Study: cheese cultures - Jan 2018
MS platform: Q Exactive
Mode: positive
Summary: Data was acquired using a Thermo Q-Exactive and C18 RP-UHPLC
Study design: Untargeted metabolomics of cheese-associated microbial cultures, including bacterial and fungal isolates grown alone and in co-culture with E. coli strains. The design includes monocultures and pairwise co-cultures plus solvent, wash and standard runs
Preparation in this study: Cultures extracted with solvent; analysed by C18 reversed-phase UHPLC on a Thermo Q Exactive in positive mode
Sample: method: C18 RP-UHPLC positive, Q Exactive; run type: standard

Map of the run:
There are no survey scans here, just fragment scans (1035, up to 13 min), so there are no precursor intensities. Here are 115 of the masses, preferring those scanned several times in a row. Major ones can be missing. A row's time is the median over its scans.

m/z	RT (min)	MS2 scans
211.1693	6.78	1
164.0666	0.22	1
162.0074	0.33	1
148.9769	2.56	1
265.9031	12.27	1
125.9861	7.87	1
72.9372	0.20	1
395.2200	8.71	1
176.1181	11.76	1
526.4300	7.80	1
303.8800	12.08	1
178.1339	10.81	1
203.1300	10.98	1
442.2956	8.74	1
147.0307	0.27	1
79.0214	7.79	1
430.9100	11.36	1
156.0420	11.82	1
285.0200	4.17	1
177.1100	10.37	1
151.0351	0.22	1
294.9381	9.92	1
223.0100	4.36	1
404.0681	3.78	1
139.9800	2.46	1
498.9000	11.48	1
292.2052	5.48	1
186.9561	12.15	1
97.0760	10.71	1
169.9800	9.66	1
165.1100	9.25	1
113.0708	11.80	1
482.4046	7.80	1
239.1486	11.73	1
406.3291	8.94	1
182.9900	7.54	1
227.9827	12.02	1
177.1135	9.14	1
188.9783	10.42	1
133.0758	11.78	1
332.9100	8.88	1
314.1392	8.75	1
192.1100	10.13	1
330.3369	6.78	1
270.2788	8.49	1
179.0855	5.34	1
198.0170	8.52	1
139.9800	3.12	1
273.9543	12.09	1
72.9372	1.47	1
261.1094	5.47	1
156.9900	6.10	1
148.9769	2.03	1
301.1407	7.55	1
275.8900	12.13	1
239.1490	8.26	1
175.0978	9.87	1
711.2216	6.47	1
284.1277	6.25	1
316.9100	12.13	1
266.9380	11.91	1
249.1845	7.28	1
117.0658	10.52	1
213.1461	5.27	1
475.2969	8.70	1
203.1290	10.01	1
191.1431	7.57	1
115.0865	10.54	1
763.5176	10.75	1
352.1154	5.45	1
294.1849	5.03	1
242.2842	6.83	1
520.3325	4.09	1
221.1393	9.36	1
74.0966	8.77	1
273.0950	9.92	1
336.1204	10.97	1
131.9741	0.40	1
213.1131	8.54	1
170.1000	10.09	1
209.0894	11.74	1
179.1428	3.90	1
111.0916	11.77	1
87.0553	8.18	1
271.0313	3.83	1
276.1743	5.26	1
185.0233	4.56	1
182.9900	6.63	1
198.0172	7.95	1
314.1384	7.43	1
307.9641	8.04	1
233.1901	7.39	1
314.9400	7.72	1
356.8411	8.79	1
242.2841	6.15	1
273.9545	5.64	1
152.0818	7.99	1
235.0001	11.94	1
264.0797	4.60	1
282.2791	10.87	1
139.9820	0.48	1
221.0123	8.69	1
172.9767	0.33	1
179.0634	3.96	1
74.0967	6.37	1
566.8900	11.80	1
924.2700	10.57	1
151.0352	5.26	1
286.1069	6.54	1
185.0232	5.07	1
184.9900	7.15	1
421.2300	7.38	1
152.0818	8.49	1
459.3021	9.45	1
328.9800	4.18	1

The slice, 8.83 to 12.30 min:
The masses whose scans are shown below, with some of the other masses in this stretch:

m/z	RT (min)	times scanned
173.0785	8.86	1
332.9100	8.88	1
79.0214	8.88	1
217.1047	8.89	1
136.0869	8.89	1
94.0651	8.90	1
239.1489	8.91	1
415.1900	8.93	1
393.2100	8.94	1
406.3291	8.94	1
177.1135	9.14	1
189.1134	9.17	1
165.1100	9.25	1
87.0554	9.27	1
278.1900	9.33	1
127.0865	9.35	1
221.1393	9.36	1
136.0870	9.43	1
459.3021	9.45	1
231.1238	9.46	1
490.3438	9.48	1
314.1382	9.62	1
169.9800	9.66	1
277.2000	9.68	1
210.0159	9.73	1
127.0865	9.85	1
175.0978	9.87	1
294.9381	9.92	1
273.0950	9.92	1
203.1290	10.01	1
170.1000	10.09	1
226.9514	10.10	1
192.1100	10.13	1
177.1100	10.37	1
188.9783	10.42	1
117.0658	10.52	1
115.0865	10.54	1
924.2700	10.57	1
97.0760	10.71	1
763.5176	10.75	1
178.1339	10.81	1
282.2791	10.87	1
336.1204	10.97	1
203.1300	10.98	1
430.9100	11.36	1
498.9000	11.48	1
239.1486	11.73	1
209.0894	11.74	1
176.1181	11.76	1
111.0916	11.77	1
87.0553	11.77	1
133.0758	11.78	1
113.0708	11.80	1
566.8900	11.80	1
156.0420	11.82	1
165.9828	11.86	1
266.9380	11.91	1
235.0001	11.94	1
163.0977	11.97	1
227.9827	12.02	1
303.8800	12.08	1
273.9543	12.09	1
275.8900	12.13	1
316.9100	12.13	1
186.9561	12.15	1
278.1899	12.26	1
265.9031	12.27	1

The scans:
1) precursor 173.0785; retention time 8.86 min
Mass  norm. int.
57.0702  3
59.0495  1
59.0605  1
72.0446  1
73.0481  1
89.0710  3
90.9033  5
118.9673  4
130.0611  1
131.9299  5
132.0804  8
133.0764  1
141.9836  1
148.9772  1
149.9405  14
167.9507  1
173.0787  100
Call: Reads as inorganic or metal-containing ion. This scan alone may not settle the call. Estimated probability 0.78.

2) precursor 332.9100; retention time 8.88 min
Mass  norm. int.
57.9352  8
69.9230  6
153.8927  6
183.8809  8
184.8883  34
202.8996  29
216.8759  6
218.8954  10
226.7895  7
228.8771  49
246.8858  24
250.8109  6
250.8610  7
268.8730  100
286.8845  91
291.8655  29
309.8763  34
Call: Reads as inorganic or metal-containing ion. Estimated probability 0.80.

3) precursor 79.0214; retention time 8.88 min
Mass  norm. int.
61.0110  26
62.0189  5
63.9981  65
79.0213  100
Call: Best structure, with high confidence: Dimethyl sulfoxide, C[S+](C)[O-] (C2H6OS, [M+H]+). Estimated probability 0.90.
Structure candidates for C2H6OS [M+H]+, most likely first: Dimethyl sulfoxide, C[S+](C)[O-]: 0.90; other: 0.10
Peak assignments: 79.0213: precursor; 61.0110: C2H5S+

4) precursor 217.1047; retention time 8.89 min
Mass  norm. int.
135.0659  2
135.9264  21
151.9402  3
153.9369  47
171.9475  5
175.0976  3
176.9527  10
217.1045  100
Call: Reads as inorganic or metal-containing ion. This scan alone may not settle the call. Estimated probability 0.78.

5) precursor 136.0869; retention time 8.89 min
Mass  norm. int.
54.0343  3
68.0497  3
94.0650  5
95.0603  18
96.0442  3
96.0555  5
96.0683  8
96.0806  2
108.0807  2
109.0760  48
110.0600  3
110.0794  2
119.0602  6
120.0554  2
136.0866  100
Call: The ion is C7H10N3+. Estimated probability 1.00.
Peak assignments: 136.0866: precursor; 120.0554: C6H6N3+; 119.0602: C7H7N2+; 109.0760: C6H9N2+; 96.0806: C6H10N+; 96.0555: C4H6N3+; 95.0603: C5H7N2+; 94.0650: C6H8N+; 68.0497: C4H6N+; 54.0343: C3H4N+

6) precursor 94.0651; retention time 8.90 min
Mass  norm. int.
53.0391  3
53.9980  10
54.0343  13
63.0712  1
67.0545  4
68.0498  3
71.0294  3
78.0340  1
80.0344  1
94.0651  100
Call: Best ion formula, uncertain: C6H8N+. Estimated probability 0.52.
Peak assignments: 94.0651: precursor; 78.0340: C5H4N+; 68.0498: C4H6N+; 67.0545: C5H7+; 54.0343: C3H4N+; 53.0391: C4H5+

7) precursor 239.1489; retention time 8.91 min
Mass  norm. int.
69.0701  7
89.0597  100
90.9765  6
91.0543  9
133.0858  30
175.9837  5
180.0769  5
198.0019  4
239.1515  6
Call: Tentatively pentaethylene glycol, OCCOCCOCCOCCOCCO (C10H22O6, [M+H]+). Estimated probability 0.65. Class: Organooxygen compounds.
Structure candidates for C10H22O6 [M+H]+, most likely first: pentaethylene glycol, OCCOCCOCCOCCOCCO: 0.65; other: 0.35
Peak assignments: 239.1515: precursor; 133.0858: C6H13O3+; 91.0543: C7H7+; 89.0597: C4H9O2+; 69.0701: C5H9+

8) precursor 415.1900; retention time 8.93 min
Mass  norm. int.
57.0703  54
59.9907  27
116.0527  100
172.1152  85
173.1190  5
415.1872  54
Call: Tentative formulas, best first: C19H31N2O6S+, score 0.27. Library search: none.

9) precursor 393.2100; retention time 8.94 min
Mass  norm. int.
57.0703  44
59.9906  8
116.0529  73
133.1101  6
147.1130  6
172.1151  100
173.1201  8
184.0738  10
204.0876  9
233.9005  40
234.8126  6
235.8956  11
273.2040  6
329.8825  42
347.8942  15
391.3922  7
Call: Tentative formulas, best first: C23H29N4S+, score 0.13. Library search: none.

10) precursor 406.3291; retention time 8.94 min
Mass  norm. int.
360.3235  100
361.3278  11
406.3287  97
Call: Best ion formula, uncertain: C23H45NNaO3+. This scan alone may not settle the call. Estimated probability 0.86.
Structure candidates for C23H45NO3 [M+Na]+, most likely first: Serinolamide A, CCCCCCCCCCCCCC=CCCC(=O)N(C)C(CO)COC: 0.14; 11-(dodecanoylamino)undecanoic acid, CCCCCCCCCCCC(=O)NCCCCCCCCCCC(=O)O: 0.03; other: 0.83
Peak assignments: 406.3287: precursor; 360.3235: C22H43NNaO+

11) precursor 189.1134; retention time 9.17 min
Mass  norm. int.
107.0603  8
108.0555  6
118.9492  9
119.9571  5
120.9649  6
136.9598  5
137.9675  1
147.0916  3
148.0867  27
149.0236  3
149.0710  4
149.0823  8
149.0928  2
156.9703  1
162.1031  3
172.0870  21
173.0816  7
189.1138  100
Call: The ion is C10H13N4+. Estimated probability 0.99.
Peak assignments: 189.1138: precursor; 173.0816: C9H9N4+; 172.0870: C10H10N3+; 162.1031: C9H12N3+; 149.0823: C7H9N4+; 148.0867: C8H10N3+; 147.0916: C9H11N2+; 108.0555: C5H6N3+; 107.0603: C6H7N2+

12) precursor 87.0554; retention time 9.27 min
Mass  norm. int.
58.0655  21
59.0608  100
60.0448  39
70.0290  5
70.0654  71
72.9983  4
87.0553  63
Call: Likely formula C3H6N2O ([M+H]+, ion C3H7N2O+). Estimated probability 0.95.
Structure candidates for C3H6N2O [M+H]+, most likely first: N-methanimidoyl-N-methylformamide, CN(C=N)C=O: 0.31; 3-aminoazetidin-2-one, NC1CNC1=O: 0.07; N-(methyliminomethyl)formamide, CN=CNC=O: 0.05; other: 0.57
Peak assignments: 87.0553: precursor; 70.0290: C3H4NO+; 60.0448: C2H6NO+; 59.0608: C2H7N2+

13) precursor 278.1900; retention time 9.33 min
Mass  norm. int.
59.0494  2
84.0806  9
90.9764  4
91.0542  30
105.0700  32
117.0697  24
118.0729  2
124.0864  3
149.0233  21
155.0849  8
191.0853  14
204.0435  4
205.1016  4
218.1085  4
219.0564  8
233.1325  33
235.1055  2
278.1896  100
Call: The ion is C20H24N+. Estimated probability 1.00. Class: Dibenzocycloheptenes.
Peak assignments: 278.1896: precursor; 233.1325: C18H17+; 218.1085: C17H14+•; 205.1016: C16H13+; 191.0853: C15H11+; 155.0849: C12H11+; 117.0697: C9H9+; 105.0700: C8H9+; 91.0542: C7H7+; 84.0806: C5H10N+

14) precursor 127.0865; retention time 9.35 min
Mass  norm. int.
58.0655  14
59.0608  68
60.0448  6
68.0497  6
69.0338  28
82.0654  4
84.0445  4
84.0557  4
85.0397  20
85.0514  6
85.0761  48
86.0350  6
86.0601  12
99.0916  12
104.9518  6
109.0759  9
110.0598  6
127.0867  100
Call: Likely formula C6H10N2O ([M+H]+, ion C6H11N2O+). Estimated probability 0.91.
Structure candidates for C6H10N2O [M+H]+, most likely first: 2,4-dimethyl-4,5-dihydro-1H-pyrimidin-6-one, CC1=NC(C)CC(=O)N1: 0.45; 2-methyl-1,4,5,6-tetrahydro-1,3-diazepin-7-one, CC1=NCCCC(=O)N1: 0.06; other: 0.49
Peak assignments: 127.0867: precursor; 110.0598: C6H8NO+; 109.0759: C6H9N2+; 99.0916: C5H11N2+; 86.0601: C4H8NO+; 85.0761: C4H9N2+; 85.0397: C3H5N2O+; 84.0445: C4H6NO+; 82.0654: C5H8N+; 69.0338: C4H5O+; 68.0497: C4H6N+; 60.0448: C2H6NO+; 59.0608: C2H7N2+; 58.0655: C3H8N+

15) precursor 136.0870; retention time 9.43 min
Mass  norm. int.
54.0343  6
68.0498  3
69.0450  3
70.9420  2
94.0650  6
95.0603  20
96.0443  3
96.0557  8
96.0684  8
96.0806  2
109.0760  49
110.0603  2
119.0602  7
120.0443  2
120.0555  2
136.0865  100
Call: The ion is C7H10N3+. Estimated probability 1.00.
Peak assignments: 136.0865: precursor; 120.0555: C6H6N3+; 119.0602: C7H7N2+; 109.0760: C6H9N2+; 96.0806: C6H10N+; 96.0557: C4H6N3+; 95.0603: C5H7N2+; 94.0650: C6H8N+; 69.0450: C3H5N2+; 68.0498: C4H6N+; 54.0343: C3H4N+

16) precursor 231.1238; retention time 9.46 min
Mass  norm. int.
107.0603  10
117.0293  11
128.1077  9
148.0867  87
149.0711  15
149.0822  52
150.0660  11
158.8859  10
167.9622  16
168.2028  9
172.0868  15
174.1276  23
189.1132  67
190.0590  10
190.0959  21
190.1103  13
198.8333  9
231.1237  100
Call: The ion is C12H15N4O+. Estimated probability 0.99.
Peak assignments: 231.1237: precursor; 190.1103: C11H14N2O+•; 189.1132: C10H13N4+; 172.0868: C10H10N3+; 150.0660: C7H8N3O+; 149.0822: C7H9N4+; 149.0711: C8H9N2O+; 148.0867: C8H10N3+; 107.0603: C6H7N2+

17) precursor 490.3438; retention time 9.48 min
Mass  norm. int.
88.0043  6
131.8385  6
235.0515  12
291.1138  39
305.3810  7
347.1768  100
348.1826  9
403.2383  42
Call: Tentative formulas, best first: C29H49NO3P+, score 0.37. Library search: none.

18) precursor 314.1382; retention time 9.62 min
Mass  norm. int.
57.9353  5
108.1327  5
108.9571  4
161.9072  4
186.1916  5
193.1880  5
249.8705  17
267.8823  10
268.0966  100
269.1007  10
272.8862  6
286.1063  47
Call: Likely Coumarin 314, CCOC(=O)c1cc2cc3c4c(c2oc1=O)CCCN4CCC3 or a close isomer (C18H19NO4, [M+H]+). Estimated probability 0.86.
Structure candidates for C18H19NO4 [M+H]+, most likely first: Coumarin 314, CCOC(=O)c1cc2cc3c4c(c2oc1=O)CCCN4CCC3: 0.42; other: 0.58
Peak assignments: 286.1063: C16H16NO4+; 268.0966: C16H14NO3+

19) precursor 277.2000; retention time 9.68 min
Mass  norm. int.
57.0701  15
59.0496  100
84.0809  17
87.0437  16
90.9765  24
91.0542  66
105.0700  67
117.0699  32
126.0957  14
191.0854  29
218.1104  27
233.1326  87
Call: No confident formula. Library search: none.

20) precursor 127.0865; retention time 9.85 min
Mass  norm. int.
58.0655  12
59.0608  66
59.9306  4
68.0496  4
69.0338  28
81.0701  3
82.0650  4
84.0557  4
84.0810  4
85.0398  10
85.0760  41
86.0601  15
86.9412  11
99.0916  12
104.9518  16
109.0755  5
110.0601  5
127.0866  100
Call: Likely formula C6H10N2O ([M+H]+, ion C6H11N2O+). Estimated probability 0.91.
Structure candidates for C6H10N2O [M+H]+, most likely first: 2,4-dimethyl-4,5-dihydro-1H-pyrimidin-6-one, CC1=NC(C)CC(=O)N1: 0.45; 2-methyl-1,4,5,6-tetrahydro-1,3-diazepin-7-one, CC1=NCCCC(=O)N1: 0.06; other: 0.49
Peak assignments: 127.0866: precursor; 110.0601: C6H8NO+; 109.0755: C6H9N2+; 99.0916: C5H11N2+; 86.0601: C4H8NO+; 85.0760: C4H9N2+; 85.0398: C3H5N2O+; 84.0810: C5H10N+; 82.0650: C5H8N+; 69.0338: C4H5O+; 68.0496: C4H6N+; 59.0608: C2H7N2+; 58.0655: C3H8N+

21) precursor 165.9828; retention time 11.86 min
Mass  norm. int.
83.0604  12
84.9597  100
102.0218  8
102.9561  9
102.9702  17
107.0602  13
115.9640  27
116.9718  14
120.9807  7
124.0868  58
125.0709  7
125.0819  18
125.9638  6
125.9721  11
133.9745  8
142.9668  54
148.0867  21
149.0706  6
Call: Reads as inorganic or metal-containing ion. Estimated probability 0.80.

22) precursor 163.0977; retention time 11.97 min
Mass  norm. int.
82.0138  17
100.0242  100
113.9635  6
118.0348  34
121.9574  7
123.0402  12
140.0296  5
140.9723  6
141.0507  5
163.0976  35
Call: Best ion formula, uncertain: C8H11N4+. The call may need more than this one scan. Much of the strong signal is not assigned to this ion.

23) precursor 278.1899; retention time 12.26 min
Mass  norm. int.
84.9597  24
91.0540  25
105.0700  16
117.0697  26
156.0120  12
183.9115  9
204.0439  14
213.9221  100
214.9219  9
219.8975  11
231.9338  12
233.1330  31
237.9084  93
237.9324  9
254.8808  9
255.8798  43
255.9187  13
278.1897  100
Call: The ion is C20H24N+. Much of the strong signal is not assigned to this ion.

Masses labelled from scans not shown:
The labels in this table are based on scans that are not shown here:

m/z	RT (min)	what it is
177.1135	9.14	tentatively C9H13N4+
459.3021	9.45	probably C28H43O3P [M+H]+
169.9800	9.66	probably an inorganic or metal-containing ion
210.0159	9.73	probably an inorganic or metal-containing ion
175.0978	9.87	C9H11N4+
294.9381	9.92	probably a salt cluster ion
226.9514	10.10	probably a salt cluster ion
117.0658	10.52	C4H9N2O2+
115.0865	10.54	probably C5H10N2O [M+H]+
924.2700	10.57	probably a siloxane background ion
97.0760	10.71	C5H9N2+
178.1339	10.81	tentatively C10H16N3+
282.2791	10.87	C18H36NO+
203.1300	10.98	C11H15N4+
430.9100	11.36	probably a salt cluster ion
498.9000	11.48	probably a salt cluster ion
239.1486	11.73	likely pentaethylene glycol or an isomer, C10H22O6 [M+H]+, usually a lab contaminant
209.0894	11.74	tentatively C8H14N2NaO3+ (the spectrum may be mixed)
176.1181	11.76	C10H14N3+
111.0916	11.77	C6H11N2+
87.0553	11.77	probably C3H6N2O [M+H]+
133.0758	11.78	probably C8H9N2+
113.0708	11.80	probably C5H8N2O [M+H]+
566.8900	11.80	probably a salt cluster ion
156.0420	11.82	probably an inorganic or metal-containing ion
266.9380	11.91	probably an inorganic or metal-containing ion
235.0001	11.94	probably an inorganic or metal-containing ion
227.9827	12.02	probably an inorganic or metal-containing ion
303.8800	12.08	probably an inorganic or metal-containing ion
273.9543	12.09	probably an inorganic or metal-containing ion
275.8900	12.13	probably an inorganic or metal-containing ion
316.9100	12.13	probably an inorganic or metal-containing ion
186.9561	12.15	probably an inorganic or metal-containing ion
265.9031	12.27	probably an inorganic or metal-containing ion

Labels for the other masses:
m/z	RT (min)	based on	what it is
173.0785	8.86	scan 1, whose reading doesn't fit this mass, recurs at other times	unlabelled (perhaps background, or a peak's tail)
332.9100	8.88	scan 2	probably an inorganic or metal-containing ion
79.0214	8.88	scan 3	Dimethyl sulfoxide, C2H6OS [M+H]+, usually a lab contaminant
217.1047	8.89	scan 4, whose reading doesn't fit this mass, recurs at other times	unlabelled (perhaps background, or a peak's tail)
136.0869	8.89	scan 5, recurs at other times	C7H10N3+ (perhaps background, or a peak's tail)
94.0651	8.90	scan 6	tentatively C6H8N+
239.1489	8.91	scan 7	tentatively pentaethylene glycol, C10H22O6 [M+H]+, usually a lab contaminant
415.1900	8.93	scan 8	unlabelled
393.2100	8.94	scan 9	unlabelled
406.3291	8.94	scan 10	tentatively C23H45NNaO3+
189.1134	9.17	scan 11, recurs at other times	C10H13N4+ (perhaps background, or a peak's tail)
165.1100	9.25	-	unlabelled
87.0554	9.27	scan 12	probably C3H6N2O [M+H]+
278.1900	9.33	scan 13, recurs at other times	C20H24N+ (perhaps background, or a peak's tail)
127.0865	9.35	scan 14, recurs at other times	probably C6H10N2O [M+H]+ (perhaps background, or a peak's tail)
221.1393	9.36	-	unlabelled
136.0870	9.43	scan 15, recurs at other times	C7H10N3+ (perhaps background, or a peak's tail)
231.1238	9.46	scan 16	C12H15N4O+
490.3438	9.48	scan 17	unlabelled
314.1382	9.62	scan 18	likely Coumarin 314 or an isomer, C18H19NO4 [M+H]+, usually a lab contaminant
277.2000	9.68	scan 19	unlabelled
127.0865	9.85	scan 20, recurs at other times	probably C6H10N2O [M+H]+ (perhaps background, or a peak's tail)
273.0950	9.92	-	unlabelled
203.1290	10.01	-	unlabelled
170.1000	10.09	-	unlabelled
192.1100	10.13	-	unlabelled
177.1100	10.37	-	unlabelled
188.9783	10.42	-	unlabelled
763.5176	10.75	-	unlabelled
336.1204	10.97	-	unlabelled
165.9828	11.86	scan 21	probably an inorganic or metal-containing ion
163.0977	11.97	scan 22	tentatively C8H11N4+ (the spectrum may be mixed)
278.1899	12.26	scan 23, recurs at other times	probably C20H24N+ (the spectrum may be mixed) (perhaps background, or a peak's tail)